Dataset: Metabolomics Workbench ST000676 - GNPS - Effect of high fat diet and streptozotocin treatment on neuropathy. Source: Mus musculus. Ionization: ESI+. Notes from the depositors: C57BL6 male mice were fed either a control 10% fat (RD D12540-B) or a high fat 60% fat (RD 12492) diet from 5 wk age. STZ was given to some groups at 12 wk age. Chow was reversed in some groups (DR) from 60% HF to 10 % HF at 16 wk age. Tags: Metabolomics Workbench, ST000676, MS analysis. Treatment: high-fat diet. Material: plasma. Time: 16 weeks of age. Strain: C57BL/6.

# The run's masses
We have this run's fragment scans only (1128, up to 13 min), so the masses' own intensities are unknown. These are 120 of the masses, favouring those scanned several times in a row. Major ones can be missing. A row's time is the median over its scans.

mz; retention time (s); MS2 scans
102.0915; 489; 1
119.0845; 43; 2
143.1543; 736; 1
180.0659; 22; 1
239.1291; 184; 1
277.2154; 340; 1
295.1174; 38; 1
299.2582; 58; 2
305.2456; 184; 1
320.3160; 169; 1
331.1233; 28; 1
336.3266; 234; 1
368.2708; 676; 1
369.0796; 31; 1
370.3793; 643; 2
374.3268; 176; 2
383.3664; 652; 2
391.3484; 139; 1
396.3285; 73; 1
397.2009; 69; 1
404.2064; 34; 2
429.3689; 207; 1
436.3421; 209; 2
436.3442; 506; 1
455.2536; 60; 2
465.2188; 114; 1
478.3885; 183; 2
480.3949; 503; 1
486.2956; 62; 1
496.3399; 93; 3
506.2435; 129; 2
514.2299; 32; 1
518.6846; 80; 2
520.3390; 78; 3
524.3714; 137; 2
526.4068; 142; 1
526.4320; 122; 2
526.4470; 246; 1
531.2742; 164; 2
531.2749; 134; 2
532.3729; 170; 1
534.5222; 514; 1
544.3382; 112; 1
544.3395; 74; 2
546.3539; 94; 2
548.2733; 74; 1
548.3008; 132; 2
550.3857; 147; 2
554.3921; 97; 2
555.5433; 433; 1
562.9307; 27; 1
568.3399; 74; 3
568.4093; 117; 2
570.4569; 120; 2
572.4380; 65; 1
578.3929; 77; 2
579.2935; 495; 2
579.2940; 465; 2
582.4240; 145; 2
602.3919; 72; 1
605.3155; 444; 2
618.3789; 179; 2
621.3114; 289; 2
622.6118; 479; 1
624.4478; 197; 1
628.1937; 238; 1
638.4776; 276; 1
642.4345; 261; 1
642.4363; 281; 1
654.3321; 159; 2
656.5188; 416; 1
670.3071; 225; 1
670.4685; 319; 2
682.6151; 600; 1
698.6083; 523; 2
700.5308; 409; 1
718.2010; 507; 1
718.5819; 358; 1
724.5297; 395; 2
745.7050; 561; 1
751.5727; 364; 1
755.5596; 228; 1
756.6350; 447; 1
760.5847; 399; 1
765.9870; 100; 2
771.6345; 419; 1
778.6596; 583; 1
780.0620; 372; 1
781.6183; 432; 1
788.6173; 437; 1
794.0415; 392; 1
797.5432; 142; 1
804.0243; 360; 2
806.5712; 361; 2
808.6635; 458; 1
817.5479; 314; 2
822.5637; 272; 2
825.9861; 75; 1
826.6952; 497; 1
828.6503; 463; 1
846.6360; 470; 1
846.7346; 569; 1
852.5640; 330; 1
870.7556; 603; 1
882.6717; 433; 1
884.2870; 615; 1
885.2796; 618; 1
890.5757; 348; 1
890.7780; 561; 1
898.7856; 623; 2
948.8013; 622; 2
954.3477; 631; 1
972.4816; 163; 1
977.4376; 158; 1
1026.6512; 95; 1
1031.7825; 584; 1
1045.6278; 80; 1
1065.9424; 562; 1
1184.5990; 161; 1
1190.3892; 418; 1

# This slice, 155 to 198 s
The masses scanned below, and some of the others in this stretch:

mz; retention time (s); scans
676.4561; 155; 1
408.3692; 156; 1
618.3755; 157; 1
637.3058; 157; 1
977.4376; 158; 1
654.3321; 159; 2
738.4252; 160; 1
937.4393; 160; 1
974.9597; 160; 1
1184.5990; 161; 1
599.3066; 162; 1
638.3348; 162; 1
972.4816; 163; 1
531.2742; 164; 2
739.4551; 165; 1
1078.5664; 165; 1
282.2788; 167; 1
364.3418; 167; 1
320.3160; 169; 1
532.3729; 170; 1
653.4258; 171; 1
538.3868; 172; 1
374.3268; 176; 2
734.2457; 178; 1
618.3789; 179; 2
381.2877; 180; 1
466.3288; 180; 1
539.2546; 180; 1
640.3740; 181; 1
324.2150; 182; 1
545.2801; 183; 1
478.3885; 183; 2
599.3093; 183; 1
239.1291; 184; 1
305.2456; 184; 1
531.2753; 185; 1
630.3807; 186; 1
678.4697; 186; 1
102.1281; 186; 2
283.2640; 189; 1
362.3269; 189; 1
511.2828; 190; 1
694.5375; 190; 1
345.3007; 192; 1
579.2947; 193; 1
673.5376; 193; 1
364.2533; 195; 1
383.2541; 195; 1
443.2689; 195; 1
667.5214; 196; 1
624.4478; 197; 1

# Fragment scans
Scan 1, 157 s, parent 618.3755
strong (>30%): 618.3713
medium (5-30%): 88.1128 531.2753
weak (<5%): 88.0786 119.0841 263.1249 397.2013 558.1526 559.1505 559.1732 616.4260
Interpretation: Ion formula C29H58NNaO9P+; adduct and structure open. This ion alone may not settle the call.
Peak formulas, by exact mass: 618.3713 = C29H58NNaO9P+ (precursor) | 88.1128 = C5H14N+

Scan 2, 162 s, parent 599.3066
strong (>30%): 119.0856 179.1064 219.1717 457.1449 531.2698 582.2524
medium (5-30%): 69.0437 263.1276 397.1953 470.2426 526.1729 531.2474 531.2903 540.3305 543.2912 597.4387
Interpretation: Fragments with one fitting formula: 119.0856 C9H11+, 69.0437 C3H5N2+.

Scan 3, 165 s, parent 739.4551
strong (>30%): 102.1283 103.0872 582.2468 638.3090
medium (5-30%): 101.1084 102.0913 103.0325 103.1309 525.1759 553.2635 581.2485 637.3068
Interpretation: Fragments with one fitting formula: 103.0872 C4H11N2O+, 102.1283 C6H16N+.

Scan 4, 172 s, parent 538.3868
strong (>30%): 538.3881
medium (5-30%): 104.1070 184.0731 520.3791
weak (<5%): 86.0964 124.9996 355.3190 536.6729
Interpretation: lysophosphatidylcholine; LPC 19:0; C27H56NO7P; [M+H]+.
Peak formulas, by exact mass: 538.3881 = C27H57NO7P+ (precursor) | 520.3791 = C27H55NO6P+ | 355.3190 = C22H43O3+ | 184.0731 = C5H15NO4P+ | 124.9996 = C2H6O4P+ | 104.1070 = C5H14NO+

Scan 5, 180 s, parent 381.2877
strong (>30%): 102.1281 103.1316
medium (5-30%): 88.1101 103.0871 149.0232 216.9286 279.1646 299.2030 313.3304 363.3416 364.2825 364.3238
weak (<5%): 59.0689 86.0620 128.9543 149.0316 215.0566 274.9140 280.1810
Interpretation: Fragments with one fitting formula: 103.0871 C4H11N2O+, 102.1281 C6H16N+.

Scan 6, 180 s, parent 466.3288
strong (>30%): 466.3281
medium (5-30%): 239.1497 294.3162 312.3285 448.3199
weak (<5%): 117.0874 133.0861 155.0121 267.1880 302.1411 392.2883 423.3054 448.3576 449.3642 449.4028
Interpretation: Likely the lipid LPE O-18:1 (C23H48NO6P, [M+H]+). A better scan would help confirm this.
Peak formulas, by exact mass: 466.3281 = C23H49NO6P+ (precursor) | 448.3199 = C23H47NO5P+ | 294.3162 = C20H40N+

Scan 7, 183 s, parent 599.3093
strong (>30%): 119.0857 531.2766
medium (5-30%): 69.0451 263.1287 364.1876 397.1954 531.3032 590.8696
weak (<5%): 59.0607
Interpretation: Fragments with one fitting formula: 119.0857 C9H11+, 69.0451 C3H5N2+.

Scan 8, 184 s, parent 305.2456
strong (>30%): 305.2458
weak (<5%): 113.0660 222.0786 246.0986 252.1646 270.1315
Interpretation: Ion formula probably C20H33O2+. A better scan would help confirm this.

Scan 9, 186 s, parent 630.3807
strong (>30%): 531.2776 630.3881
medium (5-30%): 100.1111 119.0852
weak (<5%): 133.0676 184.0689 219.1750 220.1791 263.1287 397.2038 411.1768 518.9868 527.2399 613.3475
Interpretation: Fragments with one fitting formula: 119.0852 C9H11+, 100.1111 C6H14N+.

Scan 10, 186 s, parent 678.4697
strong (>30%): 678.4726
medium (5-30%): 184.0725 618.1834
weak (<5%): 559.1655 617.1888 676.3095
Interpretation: A weak lead: PC 27:1;O, C35H68NO9P, [M+H]+. A better scan would help confirm this.
Peak formulas, by exact mass: 678.4726 = C35H69NO9P+ (precursor) | 184.0725 = C5H15NO4P+

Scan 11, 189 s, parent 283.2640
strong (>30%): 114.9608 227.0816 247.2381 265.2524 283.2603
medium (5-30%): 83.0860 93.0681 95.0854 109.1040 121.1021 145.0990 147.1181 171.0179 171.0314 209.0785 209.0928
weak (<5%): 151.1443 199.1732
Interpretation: Losses from the precursor: H2O to 265.2524. Fragments with one fitting formula: 95.0854 C7H11+, 83.0860 C6H11+.

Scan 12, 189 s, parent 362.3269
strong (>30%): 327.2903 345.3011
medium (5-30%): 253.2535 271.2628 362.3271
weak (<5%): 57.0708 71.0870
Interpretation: Likely the lipid MG 17:0 (C20H40O4, [M+NH4]+).
Peak formulas, by exact mass: 362.3271 = C20H44NO4+ (precursor) | 345.3011 = C20H41O4+ | 327.2903 = C20H39O3+ | 271.2628 = C17H35O2+ | 253.2535 = C17H33O+

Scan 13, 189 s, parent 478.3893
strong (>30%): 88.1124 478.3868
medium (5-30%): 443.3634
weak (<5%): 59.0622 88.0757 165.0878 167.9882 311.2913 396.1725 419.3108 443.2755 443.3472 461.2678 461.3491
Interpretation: Ion formula C29H52NO4+; adduct and structure open. A better scan would help confirm this.
Peak formulas, by exact mass: 478.3868 = C29H52NO4+ (precursor) | 88.1124 = C5H14N+ | 88.0757 = C4H10NO+

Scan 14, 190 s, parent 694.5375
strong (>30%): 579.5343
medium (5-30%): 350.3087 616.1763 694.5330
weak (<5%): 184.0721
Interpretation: Ion formula probably C37H77NO8P+.

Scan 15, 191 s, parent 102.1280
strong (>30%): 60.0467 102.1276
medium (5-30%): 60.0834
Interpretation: Ion formula probably C6H16N+.

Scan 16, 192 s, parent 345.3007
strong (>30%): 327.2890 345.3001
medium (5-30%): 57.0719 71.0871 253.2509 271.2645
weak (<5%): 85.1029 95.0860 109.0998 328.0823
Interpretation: Appears at about the same time as scan 12, and the two masses fit one molecule, C20H40O4, as [M+NH4]+ there and [M+H]+ here. A weak lead: MG 17:0, C20H40O4, [M+H]+.
Peak formulas, by exact mass: 345.3001 = C20H41O4+ (precursor) | 327.2890 = C20H39O3+ | 271.2645 = C17H35O2+ | 253.2509 = C17H33O+ | 95.0860 = C7H11+

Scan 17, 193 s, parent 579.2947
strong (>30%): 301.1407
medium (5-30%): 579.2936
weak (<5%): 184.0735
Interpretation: Ion formula probably C32H44NaO8+. A better scan would help confirm this.
Peak formulas, by exact mass: 579.2936 = C32H44NaO8+ (precursor) | 301.1407 = C16H22NaO4+

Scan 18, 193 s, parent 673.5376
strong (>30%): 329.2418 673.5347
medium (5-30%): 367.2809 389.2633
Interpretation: Formula candidates: C37H73N2O8+, score 0.11.

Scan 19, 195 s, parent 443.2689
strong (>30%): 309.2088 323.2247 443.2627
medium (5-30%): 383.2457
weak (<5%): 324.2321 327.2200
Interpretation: Losses from the precursor: C2H4O2 to 383.2457. Formula candidates: C21H39N4O4S+, score 0.11.

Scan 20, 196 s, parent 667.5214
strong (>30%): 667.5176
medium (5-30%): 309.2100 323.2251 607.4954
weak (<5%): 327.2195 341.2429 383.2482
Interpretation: Formula candidates: C36H77O6P2+, score 0.08.

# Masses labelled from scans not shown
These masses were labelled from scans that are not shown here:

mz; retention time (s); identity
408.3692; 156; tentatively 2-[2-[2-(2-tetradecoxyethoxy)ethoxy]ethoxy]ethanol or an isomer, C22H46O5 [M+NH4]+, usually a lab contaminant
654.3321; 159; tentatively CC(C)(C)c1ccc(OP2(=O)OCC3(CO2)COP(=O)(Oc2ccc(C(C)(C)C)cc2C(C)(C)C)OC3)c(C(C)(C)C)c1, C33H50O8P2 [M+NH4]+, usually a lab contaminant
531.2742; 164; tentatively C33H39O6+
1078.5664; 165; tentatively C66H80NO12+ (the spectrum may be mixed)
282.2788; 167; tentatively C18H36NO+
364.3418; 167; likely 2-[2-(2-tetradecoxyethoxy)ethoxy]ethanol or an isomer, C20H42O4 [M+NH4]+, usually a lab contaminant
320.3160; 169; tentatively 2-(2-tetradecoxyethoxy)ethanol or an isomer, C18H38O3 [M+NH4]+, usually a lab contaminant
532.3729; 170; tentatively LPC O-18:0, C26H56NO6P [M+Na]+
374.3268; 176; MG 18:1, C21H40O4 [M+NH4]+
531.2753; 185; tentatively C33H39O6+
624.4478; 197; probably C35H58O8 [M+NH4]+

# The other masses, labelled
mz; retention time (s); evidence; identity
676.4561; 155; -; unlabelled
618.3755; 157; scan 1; probably C29H58NNaO9P+
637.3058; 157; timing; probably [M+H]+ of the molecule that gives 654.3321 (C33H50O8P2), usually a lab contaminant
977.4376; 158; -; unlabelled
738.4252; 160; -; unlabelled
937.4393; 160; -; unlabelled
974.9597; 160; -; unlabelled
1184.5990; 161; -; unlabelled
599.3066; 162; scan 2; unlabelled
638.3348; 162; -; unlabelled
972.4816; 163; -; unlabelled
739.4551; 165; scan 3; unlabelled
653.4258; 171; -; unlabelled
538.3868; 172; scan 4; LPC 19:0, C27H56NO7P [M+H]+
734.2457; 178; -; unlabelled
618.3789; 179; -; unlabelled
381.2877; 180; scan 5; unlabelled
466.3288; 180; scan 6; likely LPE O-18:1, C23H48NO6P [M+H]+
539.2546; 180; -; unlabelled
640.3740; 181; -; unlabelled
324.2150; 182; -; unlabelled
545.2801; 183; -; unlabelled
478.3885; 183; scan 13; probably C29H52NO4+
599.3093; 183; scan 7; unlabelled
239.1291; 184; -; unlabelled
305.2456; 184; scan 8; tentatively C20H33O2+
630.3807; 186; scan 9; unlabelled
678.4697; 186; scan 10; tentatively PC 27:1;O, C35H68NO9P [M+H]+
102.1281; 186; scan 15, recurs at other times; tentatively C6H16N+ (perhaps background, or a peak's tail)
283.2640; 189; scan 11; unlabelled
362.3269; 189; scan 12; likely MG 17:0, C20H40O4 [M+NH4]+
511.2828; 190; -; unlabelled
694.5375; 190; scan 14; tentatively C37H77NO8P+
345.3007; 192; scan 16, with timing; probably [M+H]+ of the molecule that gives 362.3269 (likely MG 17:0)
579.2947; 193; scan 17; tentatively C32H44NaO8+
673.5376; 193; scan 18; unlabelled
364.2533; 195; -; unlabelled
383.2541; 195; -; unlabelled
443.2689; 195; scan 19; unlabelled
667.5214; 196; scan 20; unlabelled

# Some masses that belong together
- At 159 s, 2 masses probably come from one molecule, tentatively CC(C)(C)c1ccc(OP2(=O)OCC3(CO2)COP(=O)(Oc2ccc(C(C)(C)C)cc2C(C)(C)C)OC3)c(C(C)(C)C)c1 (C33H50O8P2), usually a lab contaminant: 654.3321 [M+NH4]+ and 637.3058 [M+H]+.
- At 189 s, 2 masses probably come from one molecule, likely MG 17:0 (C20H40O4): 362.3269 [M+NH4]+ and 345.3007 [M+H]+.